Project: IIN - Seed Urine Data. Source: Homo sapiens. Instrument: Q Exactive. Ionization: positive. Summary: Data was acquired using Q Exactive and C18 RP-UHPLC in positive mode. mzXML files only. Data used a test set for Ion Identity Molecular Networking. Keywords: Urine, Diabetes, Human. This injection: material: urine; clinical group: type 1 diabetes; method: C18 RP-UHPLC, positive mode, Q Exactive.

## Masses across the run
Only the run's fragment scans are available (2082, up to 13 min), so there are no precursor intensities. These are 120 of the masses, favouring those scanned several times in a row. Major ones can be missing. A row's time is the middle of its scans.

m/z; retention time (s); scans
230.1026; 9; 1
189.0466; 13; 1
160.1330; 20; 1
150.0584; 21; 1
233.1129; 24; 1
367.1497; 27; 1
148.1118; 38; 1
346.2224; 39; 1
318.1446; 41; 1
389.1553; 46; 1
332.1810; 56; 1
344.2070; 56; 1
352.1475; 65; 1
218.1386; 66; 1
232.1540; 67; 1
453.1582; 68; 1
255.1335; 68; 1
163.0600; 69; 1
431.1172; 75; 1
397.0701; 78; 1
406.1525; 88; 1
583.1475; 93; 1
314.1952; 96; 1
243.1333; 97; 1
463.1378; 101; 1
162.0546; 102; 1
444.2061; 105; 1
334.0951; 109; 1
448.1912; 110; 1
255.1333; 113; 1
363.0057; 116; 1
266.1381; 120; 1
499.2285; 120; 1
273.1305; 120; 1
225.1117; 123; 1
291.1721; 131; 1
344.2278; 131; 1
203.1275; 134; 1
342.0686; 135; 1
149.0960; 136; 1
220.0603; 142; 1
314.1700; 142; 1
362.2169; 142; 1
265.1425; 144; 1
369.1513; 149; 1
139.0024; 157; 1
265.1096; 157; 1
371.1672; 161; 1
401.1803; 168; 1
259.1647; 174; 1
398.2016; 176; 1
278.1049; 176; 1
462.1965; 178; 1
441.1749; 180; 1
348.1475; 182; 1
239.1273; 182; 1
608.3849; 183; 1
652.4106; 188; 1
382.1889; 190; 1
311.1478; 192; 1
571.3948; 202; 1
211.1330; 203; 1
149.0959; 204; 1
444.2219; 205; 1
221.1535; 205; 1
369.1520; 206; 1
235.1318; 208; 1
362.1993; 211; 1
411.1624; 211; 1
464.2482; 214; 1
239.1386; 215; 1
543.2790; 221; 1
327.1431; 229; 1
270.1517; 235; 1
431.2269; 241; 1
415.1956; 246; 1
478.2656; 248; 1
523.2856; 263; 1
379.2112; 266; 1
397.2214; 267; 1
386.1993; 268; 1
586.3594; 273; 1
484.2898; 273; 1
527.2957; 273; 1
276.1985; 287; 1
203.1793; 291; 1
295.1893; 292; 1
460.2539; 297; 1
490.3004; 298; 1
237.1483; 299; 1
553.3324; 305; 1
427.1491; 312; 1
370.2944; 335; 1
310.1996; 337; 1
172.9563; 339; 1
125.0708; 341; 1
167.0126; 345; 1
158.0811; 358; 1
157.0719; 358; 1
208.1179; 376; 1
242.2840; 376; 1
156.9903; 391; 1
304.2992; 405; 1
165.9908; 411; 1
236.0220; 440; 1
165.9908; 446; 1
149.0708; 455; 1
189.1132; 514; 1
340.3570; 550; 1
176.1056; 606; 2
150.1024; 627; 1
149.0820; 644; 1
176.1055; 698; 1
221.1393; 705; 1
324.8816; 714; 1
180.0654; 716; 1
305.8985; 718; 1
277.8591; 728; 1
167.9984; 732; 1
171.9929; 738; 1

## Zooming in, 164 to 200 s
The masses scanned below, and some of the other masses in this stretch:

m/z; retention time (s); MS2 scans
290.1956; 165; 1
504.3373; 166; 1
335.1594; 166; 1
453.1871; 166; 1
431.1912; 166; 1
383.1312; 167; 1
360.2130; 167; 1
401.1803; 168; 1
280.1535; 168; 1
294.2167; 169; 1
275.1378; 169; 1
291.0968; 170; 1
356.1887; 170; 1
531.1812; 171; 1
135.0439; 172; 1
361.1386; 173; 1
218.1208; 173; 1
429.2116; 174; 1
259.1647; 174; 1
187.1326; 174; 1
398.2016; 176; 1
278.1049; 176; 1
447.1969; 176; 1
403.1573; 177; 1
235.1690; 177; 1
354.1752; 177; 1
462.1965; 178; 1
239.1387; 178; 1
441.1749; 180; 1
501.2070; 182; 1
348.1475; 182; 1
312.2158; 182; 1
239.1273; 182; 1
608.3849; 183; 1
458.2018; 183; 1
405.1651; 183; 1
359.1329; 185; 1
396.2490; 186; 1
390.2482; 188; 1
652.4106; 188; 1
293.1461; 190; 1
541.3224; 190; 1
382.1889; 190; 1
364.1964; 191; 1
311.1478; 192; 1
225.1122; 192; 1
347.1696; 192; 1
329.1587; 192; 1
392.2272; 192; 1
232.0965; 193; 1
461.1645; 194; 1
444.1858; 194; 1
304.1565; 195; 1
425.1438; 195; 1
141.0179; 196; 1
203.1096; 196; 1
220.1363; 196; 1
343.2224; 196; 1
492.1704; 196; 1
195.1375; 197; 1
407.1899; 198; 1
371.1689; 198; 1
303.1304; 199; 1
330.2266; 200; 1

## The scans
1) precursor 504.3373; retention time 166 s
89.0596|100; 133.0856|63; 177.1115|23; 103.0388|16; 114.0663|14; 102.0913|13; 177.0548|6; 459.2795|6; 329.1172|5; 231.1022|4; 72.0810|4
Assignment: Tentatively CCOCCOCCOCCOCCOCCOCCOCCOCCOCCOCCO (C22H46O11, [M+NH4]+). Confidence 0.60.
Chance of each structure for C22H46O11 [M+NH4]+: 0.60 CCOCCOCCOCCOCCOCCOCCOCCOCCOCCOCCO; 0.03 OCCOCCOCCOCCOCCCCOCCOCCOCCOCCOCCO; 0.37 not listed
Assigned peaks: 459.2795 C20H43O11+ (C2H7N lost); 231.1022 C14H15O3+; 177.1115 C8H17O4+; 177.0548 C10H9O3+; 133.0856 C6H13O3+; 103.0388 C4H7O3+; 89.0596 C4H9O2+

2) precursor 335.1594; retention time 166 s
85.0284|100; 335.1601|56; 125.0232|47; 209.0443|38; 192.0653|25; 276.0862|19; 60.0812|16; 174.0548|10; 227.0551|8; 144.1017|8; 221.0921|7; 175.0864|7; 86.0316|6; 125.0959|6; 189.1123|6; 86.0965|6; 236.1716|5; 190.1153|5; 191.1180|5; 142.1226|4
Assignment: Ion C17H23N2O5+, likely [M+H]+ of C17H22N2O5; structure open. Confidence 0.74.
Assigned peaks: 335.1601 precursor; 276.0862 C14H14NO5+ (C3H9N lost); 221.0921 C11H13N2O3+ (C6H10O2 lost); 209.0443 C10H9O5+ (C7H14N2 lost); 192.0653 C10H10NO3+ (C7H13NO2 lost); 191.1180 C11H15N2O+ (C6H8O4 lost); 189.1123 C9H17O4+ (C8H6N2O lost); 175.0864 C10H11N2O+ (C7H12O4 lost); 174.0548 C10H8NO2+ (C7H15NO3 lost); 144.1017 C7H14NO2+ (C10H9NO3 lost); 142.1226 C8H16NO+ (C9H7NO4 lost); 125.0959 C8H13O+; 125.0232 C6H5O3+; 86.0965 C5H12N+; 85.0284 C4H5O2+; 60.0812 C3H10N+

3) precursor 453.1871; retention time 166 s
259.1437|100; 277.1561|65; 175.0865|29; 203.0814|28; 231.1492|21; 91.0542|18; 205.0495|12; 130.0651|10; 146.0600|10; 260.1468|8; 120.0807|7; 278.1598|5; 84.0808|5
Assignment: Best ion formula, uncertain: C21H29N2O9+. Confidence 0.54.
Assigned peaks: 259.1437 C15H19N2O2+ (C6H10O7 lost); 231.1492 C14H19N2O+; 205.0495 C11H9O4+; 203.0814 C11H11N2O2+; 175.0865 C10H11N2O+; 146.0600 C9H8NO+; 130.0651 C9H8N+; 120.0807 C8H10N+; 91.0542 C7H7+; 84.0808 C5H10N+

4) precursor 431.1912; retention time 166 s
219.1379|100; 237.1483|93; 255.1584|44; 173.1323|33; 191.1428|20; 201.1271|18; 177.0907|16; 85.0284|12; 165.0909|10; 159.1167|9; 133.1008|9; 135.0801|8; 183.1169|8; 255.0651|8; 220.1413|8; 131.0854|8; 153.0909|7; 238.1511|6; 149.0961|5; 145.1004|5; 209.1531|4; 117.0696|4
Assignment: Ion C20H31O10+, likely [M+H]+ of C20H30O10; structure open. Confidence 0.84.
Assigned peaks: 255.1584 C14H23O4+ (C6H8O6 lost); 237.1483 C14H21O3+ (C6H10O7 lost); 219.1379 C14H19O2+; 209.1531 C13H21O2+; 201.1271 C14H17O+; 191.1428 C13H19O+; 183.1169 C14H15+; 177.0907 C11H13O2+; 173.1323 C13H17+; 165.0909 C10H13O2+; 159.1167 C12H15+; 153.0909 C9H13O2+; 149.0961 C10H13O+; 145.1004 C11H13+; 135.0801 C9H11O+; 133.1008 C10H13+; 131.0854 C10H11+; 117.0696 C9H9+; 85.0284 C4H5O2+

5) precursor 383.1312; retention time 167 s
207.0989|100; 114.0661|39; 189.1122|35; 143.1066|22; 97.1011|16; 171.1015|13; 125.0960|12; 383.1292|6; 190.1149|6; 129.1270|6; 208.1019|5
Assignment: Ion C16H24NaO9+, likely [M+Na]+ of C16H24O9; structure open. Confidence 0.76.
Assigned peaks: 383.1292 precursor; 207.0989 C10H16NaO3+ (C6H8O6 lost); 189.1122 C9H17O4+ (C7H7NaO5 lost); 171.1015 C9H15O3+; 143.1066 C8H15O2+; 129.1270 C8H17O+; 125.0960 C8H13O+; 97.1011 C7H13+

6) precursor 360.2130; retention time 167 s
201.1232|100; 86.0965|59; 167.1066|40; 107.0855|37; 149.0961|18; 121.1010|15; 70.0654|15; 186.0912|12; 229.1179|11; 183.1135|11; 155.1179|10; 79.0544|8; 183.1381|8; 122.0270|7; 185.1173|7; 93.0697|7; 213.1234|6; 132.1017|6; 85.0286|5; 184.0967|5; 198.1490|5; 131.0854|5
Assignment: Tentatively Asp-Ile-Ile, CCC(C)C(NC(=O)C(NC(=O)C(N)CC(=O)O)C(C)CC)C(=O)O or a related isomer (C16H29N3O6, [M+H]+). Confidence 0.51.
Assigned peaks: 229.1179 C10H17N2O4+ (C6H13NO2 lost); 213.1234 C10H17N2O3+ (C6H13NO3 lost); 201.1232 C9H17N2O3+ (C7H13NO3 lost); 198.1490 C11H20NO2+ (C5H10N2O4 lost); 186.0912 C12H12NO+; 185.1173 C10H17O3+ (C6H13N3O3 lost); 184.0967 C9H14NO3+ (C7H16N2O3 lost); 183.1381 C11H19O2+ (C5H11N3O4 lost); 183.1135 C9H15N2O2+ (C7H15NO4 lost); 167.1066 C10H15O2+ (C6H15N3O4 lost); 155.1179 C8H15N2O+; 149.0961 C10H13O+; 132.1017 C6H14NO2+; 131.0854 C10H11+; 121.1010 C9H13+; 107.0855 C8H11+; 93.0697 C7H9+; 86.0965 C5H12N+; 85.0286 C4H5O2+; 79.0544 C6H7+; 70.0654 C4H8N+

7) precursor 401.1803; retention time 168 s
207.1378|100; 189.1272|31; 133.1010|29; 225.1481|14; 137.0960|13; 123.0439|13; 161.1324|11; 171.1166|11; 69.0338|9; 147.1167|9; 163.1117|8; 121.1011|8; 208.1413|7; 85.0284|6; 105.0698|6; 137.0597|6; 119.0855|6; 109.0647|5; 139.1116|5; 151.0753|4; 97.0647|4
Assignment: Ion C19H29O9+, likely [M+H]+ of C19H28O9; structure open. Confidence 0.94.
Assigned peaks: 225.1481 C13H21O3+ (C6H8O6 lost); 207.1378 C13H19O2+ (C6H10O7 lost); 189.1272 C13H17O+; 171.1166 C13H15+; 163.1117 C11H15O+; 161.1324 C12H17+; 151.0753 C9H11O2+; 147.1167 C11H15+; 139.1116 C9H15O+; 137.0960 C9H13O+; 137.0597 C8H9O2+; 133.1010 C10H13+; 123.0439 C7H7O2+; 121.1011 C9H13+; 119.0855 C9H11+; 109.0647 C7H9O+; 105.0698 C8H9+; 97.0647 C6H9O+; 85.0284 C4H5O2+; 69.0338 C4H5O+

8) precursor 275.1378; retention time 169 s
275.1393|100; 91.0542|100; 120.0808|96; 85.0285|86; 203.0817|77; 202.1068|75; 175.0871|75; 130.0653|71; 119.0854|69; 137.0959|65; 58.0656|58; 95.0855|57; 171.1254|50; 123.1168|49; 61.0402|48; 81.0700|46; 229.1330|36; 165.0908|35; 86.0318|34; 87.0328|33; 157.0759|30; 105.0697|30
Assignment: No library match. Formula candidates: C15H19N2O3+, score 0.62. If right, neutral C15H18N2O3, [M+H]+. If C15H19N2O3+: fragment formulas: 229.1330 C14H17N2O+, 203.0817 C11H11N2O2+, 175.0871 C10H11N2O+, 165.0908 C10H13O2+, 157.0759 C10H9N2+, 137.0959 C9H13O+, 130.0653 C9H8N+, 123.1168 C9H15+, 120.0808 C8H10N+, 119.0854 C9H11+, 105.0697 C8H9+, 95.0855 C7H11+, 91.0542 C7H7+, 85.0285 C4H5O2+, 81.0700 C6H9+, 58.0656 C3H8N+. Neutral losses: CH2O2 to 229.1330.

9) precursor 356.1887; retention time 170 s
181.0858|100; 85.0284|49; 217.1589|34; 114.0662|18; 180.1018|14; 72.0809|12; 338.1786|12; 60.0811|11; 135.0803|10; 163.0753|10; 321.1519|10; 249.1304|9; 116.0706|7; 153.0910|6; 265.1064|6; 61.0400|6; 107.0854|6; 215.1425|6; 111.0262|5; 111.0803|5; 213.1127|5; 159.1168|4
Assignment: Best ion formula, uncertain: C18H30NO4S+. Confidence 0.77.
Assigned peaks: 338.1786 C18H28NO3S+ (H2O lost); 321.1519 C18H25O3S+ (H2O + NH3 lost); 249.1304 C15H21OS+ (C3H9NO3 lost); 217.1589 C15H21O+ (C3H9NO3S lost); 215.1425 C15H19O+; 213.1127 C11H17O4+ (C7H13NS lost); 181.0858 C10H13O3+ (C8H17NOS lost); 180.1018 C10H14NO2+ (C8H16O2S lost); 163.0753 C10H11O2+ (C8H19NO2S lost); 159.1168 C12H15+ (C6H15NO4S lost); 153.0910 C9H13O2+; 135.0803 C9H11O+; 116.0706 C5H10NO2+; 111.0803 C7H11O+; 111.0262 C6H7S+; 107.0854 C8H11+; 85.0284 C4H5O2+; 72.0809 C4H10N+; 60.0811 C3H10N+

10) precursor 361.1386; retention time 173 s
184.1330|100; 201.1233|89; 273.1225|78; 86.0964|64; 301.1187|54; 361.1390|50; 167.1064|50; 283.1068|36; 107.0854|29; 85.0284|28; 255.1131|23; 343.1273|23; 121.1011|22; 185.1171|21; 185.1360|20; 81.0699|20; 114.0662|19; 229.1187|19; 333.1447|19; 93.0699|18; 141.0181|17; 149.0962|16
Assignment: Formula C18H20N2O6 ([M+H]+), rings plus double bonds: 10. No structure assigned.
Assigned peaks: 361.1390 precursor; 343.1273 C18H19N2O5+ (H2O lost); 333.1447 C17H21N2O5+ (CO lost); 301.1187 C16H17N2O4+ (C2H4O2 lost); 283.1068 C16H15N2O3+ (C2H6O3 lost); 273.1225 C15H17N2O3+ (C3H4O3 lost); 255.1131 C15H15N2O2+ (C3H6O4 lost); 229.1187 C10H17N2O4+ (C8H4O2 lost); 185.1171 C10H17O3+ (C8H4N2O3 lost); 167.1064 C10H15O2+ (C8H6N2O4 lost); 149.0962 C10H13O+; 141.0181 C6H5O4+; 121.1011 C9H13+; 107.0854 C8H11+; 93.0699 C7H9+; 86.0964 C5H12N+; 85.0284 C4H5O2+; 81.0699 C6H9+

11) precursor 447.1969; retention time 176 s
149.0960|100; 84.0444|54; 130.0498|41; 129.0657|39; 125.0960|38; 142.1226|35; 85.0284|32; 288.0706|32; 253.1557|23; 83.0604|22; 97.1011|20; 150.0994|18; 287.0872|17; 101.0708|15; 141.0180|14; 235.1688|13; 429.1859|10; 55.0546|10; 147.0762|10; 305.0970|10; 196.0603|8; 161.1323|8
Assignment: Best ion formula, uncertain: C19H31N2O10+. Confidence 0.77.
Assigned peaks: 429.1859 C19H29N2O9+ (H2O lost); 305.0970 C11H17N2O8+ (C8H14O2 lost); 288.0706 C11H14NO8+ (C8H17NO2 lost); 287.0872 C11H15N2O7+ (C8H16O3 lost); 235.1688 C15H23O2+; 196.0603 C9H10NO4+; 161.1323 C12H17+; 149.0960 C10H13O+; 147.0762 C5H11N2O3+; 142.1226 C8H16NO+; 141.0180 C6H5O4+; 130.0498 C5H8NO3+; 129.0657 C5H9N2O2+; 125.0960 C8H13O+; 101.0708 C4H9N2O+; 97.1011 C7H13+; 85.0284 C4H5O2+; 84.0444 C4H6NO+; 83.0604 C4H7N2+; 55.0546 C4H7+

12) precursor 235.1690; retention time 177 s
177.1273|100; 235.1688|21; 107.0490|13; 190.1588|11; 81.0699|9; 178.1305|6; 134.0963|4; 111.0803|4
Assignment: The ion is C15H23O2+. Confidence 1.00.
Assigned peaks: 235.1688 precursor; 177.1273 C12H17O+ (C3H6O lost); 111.0803 C7H11O+ (C8H12O lost); 107.0490 C7H7O+ (C8H16O lost); 81.0699 C6H9+ (C9H14O2 lost)

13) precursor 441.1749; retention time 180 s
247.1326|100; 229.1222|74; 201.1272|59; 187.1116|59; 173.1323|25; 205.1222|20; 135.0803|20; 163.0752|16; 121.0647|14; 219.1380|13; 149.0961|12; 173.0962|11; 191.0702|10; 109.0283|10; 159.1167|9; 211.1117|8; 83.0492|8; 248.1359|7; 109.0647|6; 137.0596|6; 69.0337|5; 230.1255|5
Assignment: Ion C21H29O10+, likely [M+H]+ of C21H28O10; structure open. Confidence 0.98.
Assigned peaks: 247.1326 C15H19O3+ (C6H10O7 lost); 229.1222 C15H17O2+; 219.1380 C14H19O2+; 211.1117 C15H15O+; 205.1222 C13H17O2+; 201.1272 C14H17O+; 191.0702 C11H11O3+; 187.1116 C13H15O+; 173.1323 C13H17+; 173.0962 C12H13O+; 163.0752 C10H11O2+; 159.1167 C12H15+; 149.0961 C10H13O+; 137.0596 C8H9O2+; 135.0803 C9H11O+; 121.0647 C8H9O+; 109.0647 C7H9O+; 109.0283 C6H5O2+; 83.0492 C5H7O+; 69.0337 C4H5O+

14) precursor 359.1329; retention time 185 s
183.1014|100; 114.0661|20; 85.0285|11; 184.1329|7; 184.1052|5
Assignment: Ion C14H24NaO9+, likely [M+Na]+ of C14H24O9; structure open. Confidence 0.92.
Assigned peaks: 183.1014 C10H15O3+ (C4H9NaO6 lost); 85.0285 C4H5O2+

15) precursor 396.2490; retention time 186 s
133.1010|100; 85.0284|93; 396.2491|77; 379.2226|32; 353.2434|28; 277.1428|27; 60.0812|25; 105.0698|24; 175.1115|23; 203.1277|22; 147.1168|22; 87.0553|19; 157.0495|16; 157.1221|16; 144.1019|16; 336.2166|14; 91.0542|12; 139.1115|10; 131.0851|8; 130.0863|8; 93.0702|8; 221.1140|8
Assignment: Level 4: C20H33N3O5 | [M+H]+.
Assigned peaks: 396.2491 precursor; 379.2226 C20H31N2O5+ (NH3 lost); 353.2434 C19H33N2O4+ (HNCO lost); 336.2166 C19H30NO4+ (CH4N2O lost); 277.1428 C16H21O4+ (C4H13N3O lost); 221.1140 C8H17N2O5+ (C12H17N lost); 203.1277 C10H19O4+ (C10H15N3O lost); 175.1115 C12H15O+; 157.1221 C9H17O2+; 157.0495 C7H9O4+; 147.1168 C11H15+; 144.1019 C7H14NO2+; 139.1115 C9H15O+; 133.1010 C10H13+; 131.0851 C10H11+; 130.0863 C6H12NO2+; 105.0698 C8H9+; 93.0702 C7H9+; 91.0542 C7H7+; 87.0553 C3H7N2O+; 85.0284 C4H5O2+; 60.0812 C3H10N+

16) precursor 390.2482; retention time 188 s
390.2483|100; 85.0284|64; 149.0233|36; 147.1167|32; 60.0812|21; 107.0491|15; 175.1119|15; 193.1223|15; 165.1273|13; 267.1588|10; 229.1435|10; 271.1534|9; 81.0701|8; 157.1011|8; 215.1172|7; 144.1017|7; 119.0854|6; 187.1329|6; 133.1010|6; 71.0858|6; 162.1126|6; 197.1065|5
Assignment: Ion C19H36NO7+, likely [M+H]+ of C19H35NO7; structure open. Confidence 0.96.
Assigned peaks: 390.2483 precursor; 271.1534 C14H23O5+ (C5H13NO2 lost); 229.1435 C12H21O4+ (C7H15NO3 lost); 193.1223 C12H17O2+; 187.1329 C10H19O3+; 175.1119 C12H15O+; 165.1273 C11H17O+; 162.1126 C7H16NO3+; 157.1011 C12H13+; 149.0233 C8H5O3+; 147.1167 C11H15+; 144.1017 C7H14NO2+; 133.1010 C10H13+; 119.0854 C9H11+; 107.0491 C7H7O+; 85.0284 C4H5O2+; 81.0701 C6H9+; 71.0858 C5H11+; 60.0812 C3H10N+

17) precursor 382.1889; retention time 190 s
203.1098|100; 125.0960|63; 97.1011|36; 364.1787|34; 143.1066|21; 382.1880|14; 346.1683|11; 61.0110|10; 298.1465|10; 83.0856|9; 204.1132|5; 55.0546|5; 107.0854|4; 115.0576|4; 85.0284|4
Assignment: Best ion formula, uncertain: C16H32NO7S+. Confidence 0.51.
Assigned peaks: 382.1880 precursor; 364.1787 C16H30NO6S+ (H2O lost); 346.1683 C16H28NO5S+ (2 H2O lost); 298.1465 C15H24NO3S+; 203.1098 C10H19O2S+ (C6H13NO5 lost); 143.1066 C8H15O2+; 125.0960 C8H13O+; 115.0576 C6H11S+; 107.0854 C8H11+; 97.1011 C7H13+; 85.0284 C4H5O2+; 83.0856 C6H11+; 61.0110 C2H5S+; 55.0546 C4H7+

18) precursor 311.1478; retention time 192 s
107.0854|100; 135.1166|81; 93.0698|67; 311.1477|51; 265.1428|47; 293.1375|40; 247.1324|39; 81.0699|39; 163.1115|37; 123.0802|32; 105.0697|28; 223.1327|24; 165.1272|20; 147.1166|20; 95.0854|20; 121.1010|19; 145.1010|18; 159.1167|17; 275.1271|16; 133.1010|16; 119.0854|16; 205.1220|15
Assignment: The ion is C16H23O6+. Confidence 1.00.
Assigned peaks: 311.1477 precursor; 293.1375 C16H21O5+ (H2O lost); 275.1271 C16H19O4+ (2 H2O lost); 265.1428 C15H21O4+ (CH2O2 lost); 247.1324 C15H19O3+ (CH2O2 + H2O lost); 223.1327 C13H19O3+ (C3H4O3 lost); 205.1220 C13H17O2+ (C3H6O4 lost); 165.1272 C11H17O+ (C5H6O5 lost); 163.1115 C11H15O+ (C5H8O5 lost); 159.1167 C12H15+ (C4H8O6 lost); 147.1166 C11H15+ (C5H8O6 lost); 145.1010 C11H13+ (C5H10O6 lost); 135.1166 C10H15+ (C6H8O6 lost); 133.1010 C10H13+ (C6H10O6 lost); 123.0802 C8H11O+ (C8H12O5 lost); 121.1010 C9H13+ (C7H10O6 lost); 119.0854 C9H11+ (C7H12O6 lost); 107.0854 C8H11+; 105.0697 C8H9+; 95.0854 C7H11+; 93.0698 C7H9+; 81.0699 C6H9+

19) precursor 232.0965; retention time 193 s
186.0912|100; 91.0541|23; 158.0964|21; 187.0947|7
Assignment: Ion C13H14NO3+, likely [M+H]+ of C13H13NO3; structure open. Confidence 0.89.
Assigned peaks: 186.0912 C12H12NO+ (CH2O2 lost); 158.0964 C11H12N+ (C2H2O3 lost); 91.0541 C7H7+ (C6H7NO3 lost)

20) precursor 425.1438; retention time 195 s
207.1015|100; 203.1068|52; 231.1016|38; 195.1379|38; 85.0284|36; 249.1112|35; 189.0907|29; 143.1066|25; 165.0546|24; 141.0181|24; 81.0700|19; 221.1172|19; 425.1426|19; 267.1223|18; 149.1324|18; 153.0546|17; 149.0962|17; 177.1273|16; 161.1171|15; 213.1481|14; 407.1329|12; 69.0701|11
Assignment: The ion is C20H25O10+. Confidence 0.91.
Assigned peaks: 425.1426 precursor; 407.1329 C20H23O9+ (H2O lost); 267.1223 C14H19O5+ (C6H6O5 lost); 249.1112 C14H17O4+ (C6H8O6 lost); 231.1016 C14H15O3+ (C6H10O7 lost); 221.1172 C13H17O3+; 213.1481 C12H21O3+; 207.1015 C12H15O3+; 203.1068 C13H15O2+; 195.1379 C12H19O2+; 189.0907 C12H13O2+; 177.1273 C12H17O+; 165.0546 C9H9O3+; 161.1171 C8H17O3+; 153.0546 C8H9O3+; 149.1324 C11H17+; 149.0962 C10H13O+; 143.1066 C8H15O2+; 141.0181 C6H5O4+; 85.0284 C4H5O2+; 81.0700 C6H9+; 69.0701 C5H9+

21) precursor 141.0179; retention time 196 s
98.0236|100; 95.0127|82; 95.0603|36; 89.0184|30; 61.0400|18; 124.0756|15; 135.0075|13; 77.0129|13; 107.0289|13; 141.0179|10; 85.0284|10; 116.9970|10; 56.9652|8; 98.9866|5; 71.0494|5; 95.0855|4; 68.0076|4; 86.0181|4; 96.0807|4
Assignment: Best ion formula, uncertain: C6H5O4+. Much of the strong signal is not assigned to this ion.

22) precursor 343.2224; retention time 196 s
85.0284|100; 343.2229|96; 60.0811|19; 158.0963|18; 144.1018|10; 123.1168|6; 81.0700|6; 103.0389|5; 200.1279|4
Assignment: Ion C17H31N2O5+, likely [M+H]+ of C17H30N2O5; structure open. Confidence 0.80.
Assigned peaks: 343.2229 precursor; 200.1279 C10H18NO3+ (C7H13NO2 lost); 158.0963 C11H12N+; 144.1018 C7H14NO2+ (C10H17NO3 lost); 123.1168 C9H15+; 103.0389 C4H7O3+; 85.0284 C4H5O2+; 81.0700 C6H9+; 60.0811 C3H10N+

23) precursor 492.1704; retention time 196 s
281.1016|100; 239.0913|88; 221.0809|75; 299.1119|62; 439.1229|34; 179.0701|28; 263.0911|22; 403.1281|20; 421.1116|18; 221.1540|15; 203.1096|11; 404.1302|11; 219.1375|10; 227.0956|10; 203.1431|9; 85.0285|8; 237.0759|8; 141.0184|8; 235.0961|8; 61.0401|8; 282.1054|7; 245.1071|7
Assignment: Ion C20H30NO13+, likely [M+NH4]+ of C20H26O13; structure open. Confidence 0.96.
Assigned peaks: 439.1229 C20H23O11+ (2 H2O + NH3 lost); 421.1116 C20H21O10+; 404.1302 C17H24O11+•; 299.1119 C14H19O7+ (C6H11NO6 lost); 281.1016 C14H17O6+; 263.0911 C14H15O5+; 239.0913 C12H15O5+; 237.0759 C12H13O5+; 235.0961 C13H15O4+; 221.1540 C14H21O2+; 221.0809 C12H13O4+; 219.1375 C14H19O2+; 203.1431 C14H19O+; 179.0701 C10H11O3+; 141.0184 C6H5O4+; 85.0285 C4H5O2+

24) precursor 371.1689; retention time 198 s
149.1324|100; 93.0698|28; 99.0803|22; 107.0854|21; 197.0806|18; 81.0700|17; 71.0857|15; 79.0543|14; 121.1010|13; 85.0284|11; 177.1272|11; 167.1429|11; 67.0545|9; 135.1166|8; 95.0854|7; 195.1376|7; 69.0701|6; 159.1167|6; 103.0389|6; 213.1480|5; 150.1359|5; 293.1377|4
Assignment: The ion is C18H27O8+. This ion alone may not settle the call. Confidence 0.95.
Assigned peaks: 293.1377 C16H21O5+ (C2H6O3 lost); 213.1480 C12H21O3+ (C6H6O5 lost); 197.0806 C10H13O4+ (C8H14O4 lost); 195.1376 C12H19O2+ (C6H8O6 lost); 177.1272 C12H17O+ (C6H10O7 lost); 167.1429 C11H19O+; 159.1167 C12H15+; 149.1324 C11H17+; 135.1166 C10H15+; 121.1010 C9H13+; 107.0854 C8H11+; 103.0389 C4H7O3+; 99.0803 C6H11O+; 95.0854 C7H11+; 93.0698 C7H9+; 85.0284 C4H5O2+; 81.0700 C6H9+; 79.0543 C6H7+; 71.0857 C5H11+; 69.0701 C5H9+; 67.0545 C5H7+

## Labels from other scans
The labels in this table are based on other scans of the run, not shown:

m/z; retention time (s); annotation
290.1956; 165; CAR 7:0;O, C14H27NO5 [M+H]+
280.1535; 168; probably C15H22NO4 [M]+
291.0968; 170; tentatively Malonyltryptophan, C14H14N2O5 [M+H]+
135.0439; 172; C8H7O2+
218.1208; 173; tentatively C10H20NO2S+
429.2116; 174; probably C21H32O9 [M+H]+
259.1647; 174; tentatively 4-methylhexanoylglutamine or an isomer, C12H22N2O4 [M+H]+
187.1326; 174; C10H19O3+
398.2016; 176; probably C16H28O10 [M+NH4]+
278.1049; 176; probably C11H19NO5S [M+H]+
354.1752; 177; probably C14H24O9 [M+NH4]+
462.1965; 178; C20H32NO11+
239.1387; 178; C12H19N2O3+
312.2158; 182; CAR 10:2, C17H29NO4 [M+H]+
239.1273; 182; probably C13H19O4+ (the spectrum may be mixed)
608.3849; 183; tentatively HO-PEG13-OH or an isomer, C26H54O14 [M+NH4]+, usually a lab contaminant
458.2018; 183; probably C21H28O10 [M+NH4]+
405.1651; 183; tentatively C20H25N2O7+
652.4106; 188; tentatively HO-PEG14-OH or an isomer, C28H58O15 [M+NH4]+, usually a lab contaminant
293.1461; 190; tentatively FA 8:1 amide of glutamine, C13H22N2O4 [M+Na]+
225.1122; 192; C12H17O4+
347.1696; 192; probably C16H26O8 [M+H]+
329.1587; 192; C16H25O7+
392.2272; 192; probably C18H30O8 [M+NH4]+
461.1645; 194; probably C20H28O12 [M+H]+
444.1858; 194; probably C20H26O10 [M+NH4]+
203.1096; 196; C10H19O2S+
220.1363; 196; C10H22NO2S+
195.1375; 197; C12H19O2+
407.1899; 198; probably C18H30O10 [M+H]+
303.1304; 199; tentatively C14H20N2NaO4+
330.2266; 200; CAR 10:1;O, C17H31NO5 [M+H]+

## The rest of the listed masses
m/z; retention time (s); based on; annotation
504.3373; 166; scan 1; tentatively CCOCCOCCOCCOCCOCCOCCOCCOCCOCCOCCO, C22H46O11 [M+NH4]+, usually a lab contaminant
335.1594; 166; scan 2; probably C17H22N2O5 [M+H]+
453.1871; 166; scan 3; tentatively C21H29N2O9+
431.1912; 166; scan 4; probably C20H30O10 [M+H]+
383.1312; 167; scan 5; probably C16H24O9 [M+Na]+
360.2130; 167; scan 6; tentatively Asp-Ile-Ile or an isomer, C16H29N3O6 [M+H]+
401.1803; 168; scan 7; probably C19H28O9 [M+H]+
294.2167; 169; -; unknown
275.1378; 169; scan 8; unknown
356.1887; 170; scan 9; tentatively C18H30NO4S+
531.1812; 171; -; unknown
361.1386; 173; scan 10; probably C18H20N2O6 [M+H]+
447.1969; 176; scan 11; tentatively C19H31N2O10+
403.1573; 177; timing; probably [M+Na]+ of the molecule that gives 398.2016 (C16H28O10)
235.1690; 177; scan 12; C15H23O2+
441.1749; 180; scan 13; probably C21H28O10 [M+H]+
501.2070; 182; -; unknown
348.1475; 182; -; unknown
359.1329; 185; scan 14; probably C14H24O9 [M+Na]+
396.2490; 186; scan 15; probably C20H33N3O5 [M+H]+
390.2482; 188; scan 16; probably C19H35NO7 [M+H]+
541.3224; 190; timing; probably [2M+H]+ of the molecule that gives 293.1461 (tentatively FA 8:1 amide of glutamine)
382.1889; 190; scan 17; tentatively C16H32NO7S+
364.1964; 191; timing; probably [M+NH4]+ of the molecule that gives 347.1696 (C16H26O8)
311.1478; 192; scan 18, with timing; probably [M+H-2H2O]+ of the molecule that gives 347.1696 (C16H26O8)
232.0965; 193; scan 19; probably C13H13NO3 [M+H]+
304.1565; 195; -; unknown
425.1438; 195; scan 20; C20H25O10+
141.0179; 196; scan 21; tentatively C6H5O4+ (the spectrum may be mixed)
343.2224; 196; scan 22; probably C17H30N2O5 [M+H]+
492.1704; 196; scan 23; probably C20H26O13 [M+NH4]+
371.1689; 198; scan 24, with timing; probably [M+H-2H2O]+ of the molecule that gives 407.1899 (C18H30O10)

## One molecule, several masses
- At 176 s, 2 masses probably come from one molecule, C16H28O10: 398.2016 [M+NH4]+ and 403.1573 [M+Na]+.
- At 190 s, 2 masses probably come from one molecule, tentatively FA 8:1 amide of glutamine (C13H22N2O4): 293.1461 [M+Na]+ and 541.3224 [2M+H]+.
- At 192 s, 3 masses probably come from one molecule, C16H26O8: 347.1696 [M+H]+, 364.1964 [M+NH4]+ and 311.1478 [M+H-2H2O]+.
- At 198 s, 2 masses probably come from one molecule, C18H30O10: 407.1899 [M+H]+ and 371.1689 [M+H-2H2O]+.